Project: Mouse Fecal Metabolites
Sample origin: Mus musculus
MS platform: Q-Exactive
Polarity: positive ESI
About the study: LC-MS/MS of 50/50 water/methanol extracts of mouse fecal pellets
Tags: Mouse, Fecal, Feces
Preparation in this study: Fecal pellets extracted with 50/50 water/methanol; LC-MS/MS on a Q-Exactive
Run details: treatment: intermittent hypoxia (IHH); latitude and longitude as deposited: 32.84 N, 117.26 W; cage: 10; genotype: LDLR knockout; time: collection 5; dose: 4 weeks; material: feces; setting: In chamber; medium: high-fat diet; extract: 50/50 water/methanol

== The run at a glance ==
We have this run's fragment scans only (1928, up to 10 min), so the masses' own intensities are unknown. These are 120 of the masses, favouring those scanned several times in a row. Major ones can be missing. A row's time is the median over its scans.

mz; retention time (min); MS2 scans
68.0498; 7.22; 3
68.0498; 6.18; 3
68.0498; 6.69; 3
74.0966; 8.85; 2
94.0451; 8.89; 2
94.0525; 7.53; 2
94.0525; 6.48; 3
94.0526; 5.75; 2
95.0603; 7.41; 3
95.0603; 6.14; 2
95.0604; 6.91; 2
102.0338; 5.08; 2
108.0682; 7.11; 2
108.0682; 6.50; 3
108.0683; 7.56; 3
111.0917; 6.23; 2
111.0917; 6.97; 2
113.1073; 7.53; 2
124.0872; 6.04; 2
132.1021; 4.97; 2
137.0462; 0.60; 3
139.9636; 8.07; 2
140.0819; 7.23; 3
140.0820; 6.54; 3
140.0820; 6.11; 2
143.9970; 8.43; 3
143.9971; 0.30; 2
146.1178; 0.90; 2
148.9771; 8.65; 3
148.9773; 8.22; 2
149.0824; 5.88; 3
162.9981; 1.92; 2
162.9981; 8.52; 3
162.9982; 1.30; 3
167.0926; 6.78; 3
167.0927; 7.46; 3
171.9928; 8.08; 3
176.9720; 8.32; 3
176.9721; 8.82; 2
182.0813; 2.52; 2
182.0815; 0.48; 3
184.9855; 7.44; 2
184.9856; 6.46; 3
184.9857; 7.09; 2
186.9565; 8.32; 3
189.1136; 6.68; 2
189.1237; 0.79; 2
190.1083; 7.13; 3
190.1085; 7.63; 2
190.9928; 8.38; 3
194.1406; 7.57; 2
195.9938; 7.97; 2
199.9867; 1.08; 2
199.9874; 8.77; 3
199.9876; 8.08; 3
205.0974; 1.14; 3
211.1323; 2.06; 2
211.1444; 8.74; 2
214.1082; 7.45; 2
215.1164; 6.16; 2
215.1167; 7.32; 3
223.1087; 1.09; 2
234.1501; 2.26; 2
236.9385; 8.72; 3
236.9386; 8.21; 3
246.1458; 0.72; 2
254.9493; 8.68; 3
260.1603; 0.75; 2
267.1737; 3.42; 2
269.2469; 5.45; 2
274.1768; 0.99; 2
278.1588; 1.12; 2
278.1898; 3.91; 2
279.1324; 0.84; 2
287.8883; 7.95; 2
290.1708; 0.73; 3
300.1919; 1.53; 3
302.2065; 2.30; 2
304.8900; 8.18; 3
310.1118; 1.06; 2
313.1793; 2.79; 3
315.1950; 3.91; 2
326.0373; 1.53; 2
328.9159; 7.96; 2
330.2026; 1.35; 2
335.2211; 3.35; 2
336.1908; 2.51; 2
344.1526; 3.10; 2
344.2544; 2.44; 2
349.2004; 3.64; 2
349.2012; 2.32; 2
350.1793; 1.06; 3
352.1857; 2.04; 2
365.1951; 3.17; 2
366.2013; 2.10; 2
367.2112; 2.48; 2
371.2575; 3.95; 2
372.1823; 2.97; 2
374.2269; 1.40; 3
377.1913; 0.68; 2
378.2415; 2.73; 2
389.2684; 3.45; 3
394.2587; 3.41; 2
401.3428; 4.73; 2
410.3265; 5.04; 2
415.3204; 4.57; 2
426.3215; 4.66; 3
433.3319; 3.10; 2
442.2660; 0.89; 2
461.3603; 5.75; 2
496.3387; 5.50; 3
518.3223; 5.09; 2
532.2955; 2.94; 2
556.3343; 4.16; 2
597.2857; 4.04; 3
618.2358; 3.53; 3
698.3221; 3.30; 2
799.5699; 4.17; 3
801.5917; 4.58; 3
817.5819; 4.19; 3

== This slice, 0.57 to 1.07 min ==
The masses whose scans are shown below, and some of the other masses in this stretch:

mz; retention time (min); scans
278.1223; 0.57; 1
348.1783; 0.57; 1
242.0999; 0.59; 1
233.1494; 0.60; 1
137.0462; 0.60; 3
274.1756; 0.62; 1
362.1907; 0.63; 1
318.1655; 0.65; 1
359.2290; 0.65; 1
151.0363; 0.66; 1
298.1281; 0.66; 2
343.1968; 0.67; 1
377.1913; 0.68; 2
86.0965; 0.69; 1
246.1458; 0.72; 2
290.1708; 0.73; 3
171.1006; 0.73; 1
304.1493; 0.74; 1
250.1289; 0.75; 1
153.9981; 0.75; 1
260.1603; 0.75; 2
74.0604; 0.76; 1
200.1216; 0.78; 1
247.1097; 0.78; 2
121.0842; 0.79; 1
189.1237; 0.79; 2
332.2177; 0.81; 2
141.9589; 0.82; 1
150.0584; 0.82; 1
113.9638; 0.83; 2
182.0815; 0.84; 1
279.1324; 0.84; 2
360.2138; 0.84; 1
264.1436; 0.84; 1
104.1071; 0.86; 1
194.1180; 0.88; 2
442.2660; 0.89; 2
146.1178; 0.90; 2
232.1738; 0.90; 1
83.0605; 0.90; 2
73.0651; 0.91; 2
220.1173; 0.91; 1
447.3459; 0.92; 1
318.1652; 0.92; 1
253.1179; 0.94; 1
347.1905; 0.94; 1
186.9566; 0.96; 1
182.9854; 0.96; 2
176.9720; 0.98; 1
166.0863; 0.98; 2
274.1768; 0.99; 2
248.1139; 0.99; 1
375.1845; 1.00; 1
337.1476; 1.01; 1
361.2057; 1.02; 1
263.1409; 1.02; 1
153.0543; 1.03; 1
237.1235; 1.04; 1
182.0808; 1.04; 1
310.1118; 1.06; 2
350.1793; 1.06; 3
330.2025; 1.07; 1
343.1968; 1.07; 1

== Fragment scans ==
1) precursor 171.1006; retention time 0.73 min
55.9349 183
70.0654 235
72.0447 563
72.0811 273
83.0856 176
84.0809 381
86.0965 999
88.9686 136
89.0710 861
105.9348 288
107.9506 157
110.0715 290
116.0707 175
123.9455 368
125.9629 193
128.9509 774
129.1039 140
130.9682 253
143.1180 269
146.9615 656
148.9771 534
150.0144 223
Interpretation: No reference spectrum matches. No formula scored well. By mass alone: 116.0707 C5H10NO2+, 83.0856 C6H11+.

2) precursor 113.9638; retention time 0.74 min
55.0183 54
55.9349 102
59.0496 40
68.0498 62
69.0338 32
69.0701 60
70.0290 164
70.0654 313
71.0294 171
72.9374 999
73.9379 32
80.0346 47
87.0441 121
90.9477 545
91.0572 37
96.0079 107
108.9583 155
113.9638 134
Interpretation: Reads as iron adduct ion (FeC2H4NO+). Estimated probability 0.97.

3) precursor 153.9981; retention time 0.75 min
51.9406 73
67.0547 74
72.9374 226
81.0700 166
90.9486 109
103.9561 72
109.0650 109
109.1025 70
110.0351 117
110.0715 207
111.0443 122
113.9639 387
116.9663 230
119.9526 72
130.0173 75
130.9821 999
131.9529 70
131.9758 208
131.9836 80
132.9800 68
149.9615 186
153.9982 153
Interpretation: Likely inorganic or metal-containing ion. Estimated probability 0.80.

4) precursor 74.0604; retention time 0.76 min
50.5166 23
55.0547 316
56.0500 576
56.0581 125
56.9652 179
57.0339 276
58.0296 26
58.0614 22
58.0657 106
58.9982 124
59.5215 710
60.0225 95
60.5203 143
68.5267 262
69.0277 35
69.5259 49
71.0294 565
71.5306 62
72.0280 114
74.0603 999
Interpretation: Composition C3H8NO+; not identified further. Possibly formed in the source.

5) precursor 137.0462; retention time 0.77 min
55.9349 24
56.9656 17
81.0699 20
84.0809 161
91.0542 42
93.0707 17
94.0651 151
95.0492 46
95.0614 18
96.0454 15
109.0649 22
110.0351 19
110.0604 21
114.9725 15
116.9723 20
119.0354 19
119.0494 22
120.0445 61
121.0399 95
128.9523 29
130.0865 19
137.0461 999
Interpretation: Ion C5H5N4O+, likely [M+H]+ of C5H4N4O; structure open.

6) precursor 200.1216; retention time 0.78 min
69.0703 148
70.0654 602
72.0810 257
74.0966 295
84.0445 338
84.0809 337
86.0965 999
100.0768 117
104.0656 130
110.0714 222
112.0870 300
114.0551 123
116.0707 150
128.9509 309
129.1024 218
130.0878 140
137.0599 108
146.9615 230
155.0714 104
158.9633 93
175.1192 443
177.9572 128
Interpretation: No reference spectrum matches. No formula scored well. By mass alone: 86.0965 C5H12N+, 84.0809 C5H10N+, 74.0966 C4H12N+, 72.0810 C4H10N+, 70.0654 C4H8N+, 69.0703 C5H9+.

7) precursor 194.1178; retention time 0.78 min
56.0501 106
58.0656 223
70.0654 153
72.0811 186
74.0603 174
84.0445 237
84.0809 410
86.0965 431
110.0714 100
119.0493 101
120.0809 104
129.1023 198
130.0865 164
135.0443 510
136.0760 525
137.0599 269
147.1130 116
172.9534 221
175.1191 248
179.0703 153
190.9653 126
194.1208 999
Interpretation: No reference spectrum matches. Tentative formulas, best first: C11H16NO2+ 0.30. Precursor loses C3H9N to 135.0443. By mass alone: 120.0809 C8H10N+, 86.0965 C5H12N+, 84.0809 C5H10N+, 84.0445 C4H6NO+, 74.0603 C3H8NO+, 72.0811 C4H10N+, 70.0654 C4H8N+, 58.0656 C3H8N+, 56.0501 C3H6N+.

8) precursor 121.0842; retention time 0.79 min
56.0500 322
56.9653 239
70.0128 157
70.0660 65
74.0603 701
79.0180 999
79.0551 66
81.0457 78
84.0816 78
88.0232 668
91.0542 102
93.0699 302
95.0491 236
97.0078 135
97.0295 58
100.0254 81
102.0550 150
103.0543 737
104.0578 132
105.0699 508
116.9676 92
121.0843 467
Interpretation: Best ion formula, uncertain: C8H10N+. What was isolated is the M+1 isotope of that ion.

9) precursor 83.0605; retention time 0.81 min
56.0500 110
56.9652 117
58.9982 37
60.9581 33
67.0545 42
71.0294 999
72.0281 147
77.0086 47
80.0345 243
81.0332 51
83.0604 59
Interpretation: Composition C4H7N2+; not identified further. Possibly formed in the source. Some main peaks are unassigned, so the spectrum may be mixed.

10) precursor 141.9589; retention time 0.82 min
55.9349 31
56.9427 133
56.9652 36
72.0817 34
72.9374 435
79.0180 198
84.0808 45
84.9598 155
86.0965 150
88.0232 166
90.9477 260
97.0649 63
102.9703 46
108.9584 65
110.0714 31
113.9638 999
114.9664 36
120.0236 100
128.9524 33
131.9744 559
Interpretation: Likely inorganic or metal-containing ion. Estimated probability 0.80.

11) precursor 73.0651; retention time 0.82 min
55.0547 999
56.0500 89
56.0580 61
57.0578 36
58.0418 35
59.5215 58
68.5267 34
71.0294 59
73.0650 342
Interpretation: Ion C4H9O+, likely [M+H]+ of C4H8O; structure open. Estimated probability 0.99. Likely class: Organooxygen compounds.
Peak assignments: m/z 73.0650 C4H9O+ (precursor) | m/z 55.0547 C4H7+ loss of H2O
Ranked candidates for C4H8O [M+H]+: 2-methylpropanal, CC(C)C=O 0.39 | Butanone, CCC(C)=O 0.11 | none of these 0.50

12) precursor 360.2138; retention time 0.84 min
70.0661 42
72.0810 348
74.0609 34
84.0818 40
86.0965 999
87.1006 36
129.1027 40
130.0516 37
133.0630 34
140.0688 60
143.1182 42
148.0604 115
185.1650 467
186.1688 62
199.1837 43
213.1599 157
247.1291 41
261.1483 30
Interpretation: Tentatively Leu-Val-Glu, CC(C)CC(N)C(=O)NC(C(=O)NC(CCC(=O)O)C(=O)O)C(C)C or a related isomer (C16H29N3O6, [M+H]+). Estimated probability 0.51. Likely class: Polypeptides.
Peak assignments: m/z 247.1291 C10H19N2O5+ | m/z 213.1599 C11H21N2O2+ | m/z 185.1650 C10H21N2O+ | m/z 148.0604 C5H10NO4+ | m/z 143.1182 C7H15N2O+ | m/z 86.0965 C5H12N+ | m/z 84.0818 C5H10N+ | m/z 72.0810 C4H10N+ | m/z 70.0661 C4H8N+
Ranked candidates for C16H29N3O6 [M+H]+: Leu-Val-Glu, CC(C)CC(N)C(=O)NC(C(=O)NC(CCC(=O)O)C(=O)O)C(C)C 0.08 | Val-Leu-Glu, CC(C)CC(NC(=O)C(N)C(C)C)C(=O)NC(CCC(=O)O)C(=O)O 0.06 | none of these 0.86

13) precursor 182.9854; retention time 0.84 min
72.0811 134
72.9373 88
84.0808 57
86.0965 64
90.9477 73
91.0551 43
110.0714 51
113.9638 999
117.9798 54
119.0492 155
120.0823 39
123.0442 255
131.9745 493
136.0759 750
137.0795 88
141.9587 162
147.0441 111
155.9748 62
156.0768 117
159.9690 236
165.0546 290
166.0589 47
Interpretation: Reads as iron adduct ion (FeC5H7N2O2+). Estimated probability 0.77.

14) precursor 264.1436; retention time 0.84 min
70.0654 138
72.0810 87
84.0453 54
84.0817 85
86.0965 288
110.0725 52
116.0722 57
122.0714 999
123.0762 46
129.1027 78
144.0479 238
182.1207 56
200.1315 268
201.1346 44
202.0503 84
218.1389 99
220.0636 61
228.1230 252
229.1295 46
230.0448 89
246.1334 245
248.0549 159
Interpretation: Best ion formula, uncertain: C11H22NO6+. Estimated probability 0.89.
Peak assignments: m/z 246.1334 C11H20NO5+ loss of H2O | m/z 228.1230 C11H18NO4+ loss of 2 H2O | m/z 218.1389 C10H20NO4+ loss of CH2O2 | m/z 86.0965 C5H12N+ | m/z 84.0817 C5H10N+ | m/z 84.0453 C4H6NO+ | m/z 72.0810 C4H10N+ | m/z 70.0654 C4H8N+

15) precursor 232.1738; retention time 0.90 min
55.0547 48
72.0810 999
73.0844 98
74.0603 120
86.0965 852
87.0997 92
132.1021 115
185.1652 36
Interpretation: Ion C11H23N2O3+, likely [M+H]+ of C11H22N2O3; structure open. Estimated probability 0.93. Likely class: Carboxylic acids and derivatives. What was isolated is the M+1 isotope of that ion.

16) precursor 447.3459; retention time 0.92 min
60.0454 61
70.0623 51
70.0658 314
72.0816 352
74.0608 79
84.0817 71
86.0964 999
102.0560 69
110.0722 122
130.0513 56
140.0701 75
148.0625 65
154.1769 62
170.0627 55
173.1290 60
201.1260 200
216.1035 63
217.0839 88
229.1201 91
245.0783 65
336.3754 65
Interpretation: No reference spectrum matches. No formula scored well. By mass alone: 102.0560 C4H8NO2+, 86.0964 C5H12N+, 84.0817 C5H10N+, 74.0608 C3H8NO+, 72.0816 C4H10N+, 70.0658 C4H8N+, 60.0454 C2H6NO+.

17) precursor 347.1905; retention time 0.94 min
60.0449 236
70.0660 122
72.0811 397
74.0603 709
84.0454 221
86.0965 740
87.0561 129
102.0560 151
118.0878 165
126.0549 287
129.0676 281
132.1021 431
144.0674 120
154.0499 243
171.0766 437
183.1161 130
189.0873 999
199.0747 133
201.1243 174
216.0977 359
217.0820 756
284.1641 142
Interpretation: Ion C14H27N4O6+, likely [M+H]+ of C14H26N4O6; structure open. Estimated probability 0.85.
Peak assignments: m/z 217.0820 C8H13N2O5+ | m/z 216.0977 C8H14N3O4+ | m/z 201.1243 C9H17N2O3+ | m/z 189.0873 C7H13N2O4+ | m/z 171.0766 C7H11N2O3+ | m/z 154.0499 C7H8NO3+ | m/z 132.1021 C6H14NO2+ | m/z 126.0549 C6H8NO2+ | m/z 102.0560 C4H8NO2+ | m/z 87.0561 C3H7N2O+ | m/z 86.0965 C5H12N+ | m/z 84.0454 C4H6NO+ | m/z 74.0603 C3H8NO+ | m/z 72.0811 C4H10N+ | m/z 70.0660 C4H8N+ | m/z 60.0449 C2H6NO+

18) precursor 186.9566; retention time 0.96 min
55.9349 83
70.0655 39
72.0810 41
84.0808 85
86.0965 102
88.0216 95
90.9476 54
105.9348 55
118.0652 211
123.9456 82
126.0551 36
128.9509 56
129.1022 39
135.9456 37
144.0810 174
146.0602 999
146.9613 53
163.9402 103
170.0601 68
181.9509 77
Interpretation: Reads as iron adduct ion (FeC4H5NO4+). Estimated probability 0.97.

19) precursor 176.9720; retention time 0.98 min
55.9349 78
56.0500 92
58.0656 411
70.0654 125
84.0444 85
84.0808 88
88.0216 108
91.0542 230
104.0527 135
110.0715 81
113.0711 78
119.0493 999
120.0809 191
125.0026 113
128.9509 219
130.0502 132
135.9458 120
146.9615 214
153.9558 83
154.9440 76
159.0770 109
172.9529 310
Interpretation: Likely inorganic or metal-containing ion. A better scan would help confirm this. Estimated probability 0.78.

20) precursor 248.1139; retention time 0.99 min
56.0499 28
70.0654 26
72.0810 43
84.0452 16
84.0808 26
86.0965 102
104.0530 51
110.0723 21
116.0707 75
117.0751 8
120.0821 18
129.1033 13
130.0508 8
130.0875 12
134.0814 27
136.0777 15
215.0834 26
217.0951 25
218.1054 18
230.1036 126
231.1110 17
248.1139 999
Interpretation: Ion C11H14N5O2+, likely [M+H]+ of C11H13N5O2; structure open. Estimated probability 0.74.
Peak assignments: m/z 248.1139 C11H14N5O2+ (precursor) | m/z 230.1036 C11H12N5O+ loss of H2O | m/z 218.1054 C10H12N5O+ loss of CH2O | m/z 116.0707 C5H10NO2+ | m/z 110.0723 C5H8N3+ | m/z 84.0808 C5H10N+ | m/z 84.0452 C4H6NO+ | m/z 72.0810 C4H10N+ | m/z 70.0654 C4H8N+ | m/z 56.0499 C3H6N+

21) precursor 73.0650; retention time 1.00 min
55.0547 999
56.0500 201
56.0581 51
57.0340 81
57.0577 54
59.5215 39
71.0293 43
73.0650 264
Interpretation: Ion C4H9O+, likely [M+H]+ of C4H8O; structure open. Estimated probability 0.99. Likely class: Organooxygen compounds.
Peak assignments: m/z 73.0650 C4H9O+ (precursor) | m/z 57.0340 C3H5O+ loss of CH4 | m/z 55.0547 C4H7+ loss of H2O
Ranked candidates for C4H8O [M+H]+: 2-methylpropanal, CC(C)C=O 0.39 | Butanone, CCC(C)=O 0.11 | none of these 0.50

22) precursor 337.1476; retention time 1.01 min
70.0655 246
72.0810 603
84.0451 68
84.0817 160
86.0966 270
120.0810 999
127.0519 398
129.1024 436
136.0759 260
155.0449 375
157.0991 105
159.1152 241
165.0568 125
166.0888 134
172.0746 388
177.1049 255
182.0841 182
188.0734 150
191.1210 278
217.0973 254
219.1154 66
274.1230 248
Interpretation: Ion C15H21N4O5+, likely [M+H]+ of C15H20N4O5; structure open. Estimated probability 0.81.
Peak assignments: m/z 217.0973 C12H13N2O2+ | m/z 155.0449 C6H7N2O3+ | m/z 136.0759 C8H10NO+ | m/z 129.1024 C6H13N2O+ | m/z 120.0810 C8H10N+ | m/z 86.0966 C5H12N+ | m/z 84.0817 C5H10N+ | m/z 84.0451 C4H6NO+ | m/z 72.0810 C4H10N+ | m/z 70.0655 C4H8N+
Ranked candidates for C15H20N4O5 [M+H]+: Gly-Asn-Phe, NCC(=O)NC(CC(N)=O)C(=O)NC(Cc1ccccc1)C(=O)O 0.26 | Asn-Gly-Phe, NC(=O)CC(N)C(=O)NCC(=O)NC(Cc1ccccc1)C(=O)O 0.07 | none of these 0.67

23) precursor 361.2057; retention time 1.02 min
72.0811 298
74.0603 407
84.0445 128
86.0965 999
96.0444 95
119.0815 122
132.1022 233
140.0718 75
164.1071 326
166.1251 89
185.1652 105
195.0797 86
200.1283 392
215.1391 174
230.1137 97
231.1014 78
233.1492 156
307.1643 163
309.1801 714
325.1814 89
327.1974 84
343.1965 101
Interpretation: Best ion formula, uncertain: C15H29N4O6+. A better scan would help confirm this. Estimated probability 0.67.
Peak assignments: m/z 343.1965 C15H27N4O5+ loss of H2O | m/z 233.1492 C10H21N2O4+ | m/z 230.1137 C9H16N3O4+ | m/z 215.1391 C10H19N2O3+ | m/z 200.1283 C10H18NO3+ | m/z 185.1652 C10H21N2O+ | m/z 164.1071 C10H14NO+ | m/z 140.0718 C7H10NO2+ | m/z 132.1022 C6H14NO2+ | m/z 119.0815 C4H11N2O2+ | m/z 96.0444 C5H6NO+ | m/z 86.0965 C5H12N+ | m/z 84.0445 C4H6NO+ | m/z 74.0603 C3H8NO+ | m/z 72.0811 C4H10N+

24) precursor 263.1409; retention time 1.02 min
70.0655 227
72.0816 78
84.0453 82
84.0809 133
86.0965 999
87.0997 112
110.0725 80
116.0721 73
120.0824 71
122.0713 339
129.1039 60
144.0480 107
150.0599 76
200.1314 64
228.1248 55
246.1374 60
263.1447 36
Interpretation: Tentatively H-Ile-Met-OH, CCC(C)C(N)C(=O)NC(CCSC)C(=O)O or a related isomer (C11H22N2O3S, [M+H]+). Estimated probability 0.66.
Peak assignments: m/z 263.1447 C11H23N2O3S+ (precursor) | m/z 144.0480 C6H10NOS+ | m/z 86.0965 C5H12N+ | m/z 84.0809 C5H10N+ | m/z 84.0453 C4H6NO+ | m/z 72.0816 C4H10N+ | m/z 70.0655 C4H8N+

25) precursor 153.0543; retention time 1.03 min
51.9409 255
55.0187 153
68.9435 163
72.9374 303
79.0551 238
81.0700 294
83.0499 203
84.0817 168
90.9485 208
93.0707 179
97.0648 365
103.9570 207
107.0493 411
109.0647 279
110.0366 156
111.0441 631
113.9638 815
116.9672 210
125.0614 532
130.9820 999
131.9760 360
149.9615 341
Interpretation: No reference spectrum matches. No formula scored well. Precursor loses C2H2O to 111.0441, CO2 to 109.0647, CH2O2 to 107.0493, C2H2O3 to 79.0551. By mass alone: 93.0707 C7H9+, 83.0499 C5H7O+, 81.0700 C6H9+, 79.0551 C6H7+, 55.0187 C3H3O+.

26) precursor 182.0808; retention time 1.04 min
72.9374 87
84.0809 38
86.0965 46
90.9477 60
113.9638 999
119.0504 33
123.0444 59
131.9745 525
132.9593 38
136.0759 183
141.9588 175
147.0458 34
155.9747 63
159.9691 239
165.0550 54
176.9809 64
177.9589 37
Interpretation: Composition C9H12NO3+; not identified further. A better scan would help confirm this. Some main peaks are unassigned, so the spectrum may be mixed.

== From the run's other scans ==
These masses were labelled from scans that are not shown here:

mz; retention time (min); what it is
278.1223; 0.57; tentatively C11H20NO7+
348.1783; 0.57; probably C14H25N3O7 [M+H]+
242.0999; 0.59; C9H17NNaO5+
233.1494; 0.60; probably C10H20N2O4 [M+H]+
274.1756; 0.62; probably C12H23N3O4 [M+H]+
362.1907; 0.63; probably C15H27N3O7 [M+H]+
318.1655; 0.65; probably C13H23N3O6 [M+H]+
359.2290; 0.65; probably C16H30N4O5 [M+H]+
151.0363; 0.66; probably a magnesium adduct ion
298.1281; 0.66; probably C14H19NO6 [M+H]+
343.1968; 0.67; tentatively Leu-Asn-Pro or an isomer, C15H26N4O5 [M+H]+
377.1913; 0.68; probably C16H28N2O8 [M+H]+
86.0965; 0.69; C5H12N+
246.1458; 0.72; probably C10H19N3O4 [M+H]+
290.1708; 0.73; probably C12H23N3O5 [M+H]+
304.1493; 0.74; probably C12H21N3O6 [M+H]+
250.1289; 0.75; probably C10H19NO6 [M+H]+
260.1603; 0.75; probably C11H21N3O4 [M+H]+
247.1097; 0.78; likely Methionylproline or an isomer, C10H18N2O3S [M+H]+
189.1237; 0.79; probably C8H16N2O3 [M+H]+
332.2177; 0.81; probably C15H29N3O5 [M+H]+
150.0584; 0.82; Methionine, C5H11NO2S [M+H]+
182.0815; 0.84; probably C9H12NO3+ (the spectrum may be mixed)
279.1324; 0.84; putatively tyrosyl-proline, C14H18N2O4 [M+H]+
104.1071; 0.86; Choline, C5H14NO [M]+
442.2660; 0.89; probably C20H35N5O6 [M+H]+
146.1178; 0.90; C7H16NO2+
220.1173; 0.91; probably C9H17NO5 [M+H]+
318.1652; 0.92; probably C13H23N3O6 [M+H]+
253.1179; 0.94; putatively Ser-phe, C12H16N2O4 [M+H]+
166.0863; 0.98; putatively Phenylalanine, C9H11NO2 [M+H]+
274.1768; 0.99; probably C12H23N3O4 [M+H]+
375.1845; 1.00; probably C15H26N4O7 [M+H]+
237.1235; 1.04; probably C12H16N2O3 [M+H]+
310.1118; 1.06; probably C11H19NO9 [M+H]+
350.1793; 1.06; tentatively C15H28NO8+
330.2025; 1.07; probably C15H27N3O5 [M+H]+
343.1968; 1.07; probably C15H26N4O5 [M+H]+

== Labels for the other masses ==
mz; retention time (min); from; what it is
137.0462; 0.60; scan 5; probably C5H4N4O [M+H]+
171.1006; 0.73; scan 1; unassigned
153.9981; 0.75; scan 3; probably an inorganic or metal-containing ion
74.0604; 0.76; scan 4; probably C3H8NO+
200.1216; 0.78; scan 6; unassigned
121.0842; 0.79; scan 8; perhaps an isotope peak of C8H10N+
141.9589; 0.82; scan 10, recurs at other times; probably an inorganic or metal-containing ion (perhaps background, or a peak's tail)
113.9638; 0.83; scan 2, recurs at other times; probably an iron adduct ion (perhaps background, or a peak's tail)
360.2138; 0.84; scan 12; tentatively Leu-Val-Glu or an isomer, C16H29N3O6 [M+H]+
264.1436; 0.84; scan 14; tentatively C11H22NO6+
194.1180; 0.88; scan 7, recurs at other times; unassigned (perhaps background, or a peak's tail)
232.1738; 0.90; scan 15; perhaps an isotope peak of C11H23N2O3+
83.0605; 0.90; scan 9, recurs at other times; probably C4H7N2+ (the spectrum may be mixed) (perhaps background, or a peak's tail)
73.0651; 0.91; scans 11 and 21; probably C4H8O [M+H]+
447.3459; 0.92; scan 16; unassigned
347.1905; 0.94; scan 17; probably C14H26N4O6 [M+H]+
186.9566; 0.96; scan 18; probably an iron adduct ion
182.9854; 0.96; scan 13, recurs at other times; probably an iron adduct ion (perhaps background, or a peak's tail)
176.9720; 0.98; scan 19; probably an inorganic or metal-containing ion
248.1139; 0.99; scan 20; probably C11H13N5O2 [M+H]+
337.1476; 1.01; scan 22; probably C15H20N4O5 [M+H]+
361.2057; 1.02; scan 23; tentatively C15H29N4O6+
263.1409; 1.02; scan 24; tentatively H-Ile-Met-OH or an isomer, C11H22N2O3S [M+H]+
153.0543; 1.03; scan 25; unassigned
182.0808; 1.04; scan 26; probably C9H12NO3+ (the spectrum may be mixed)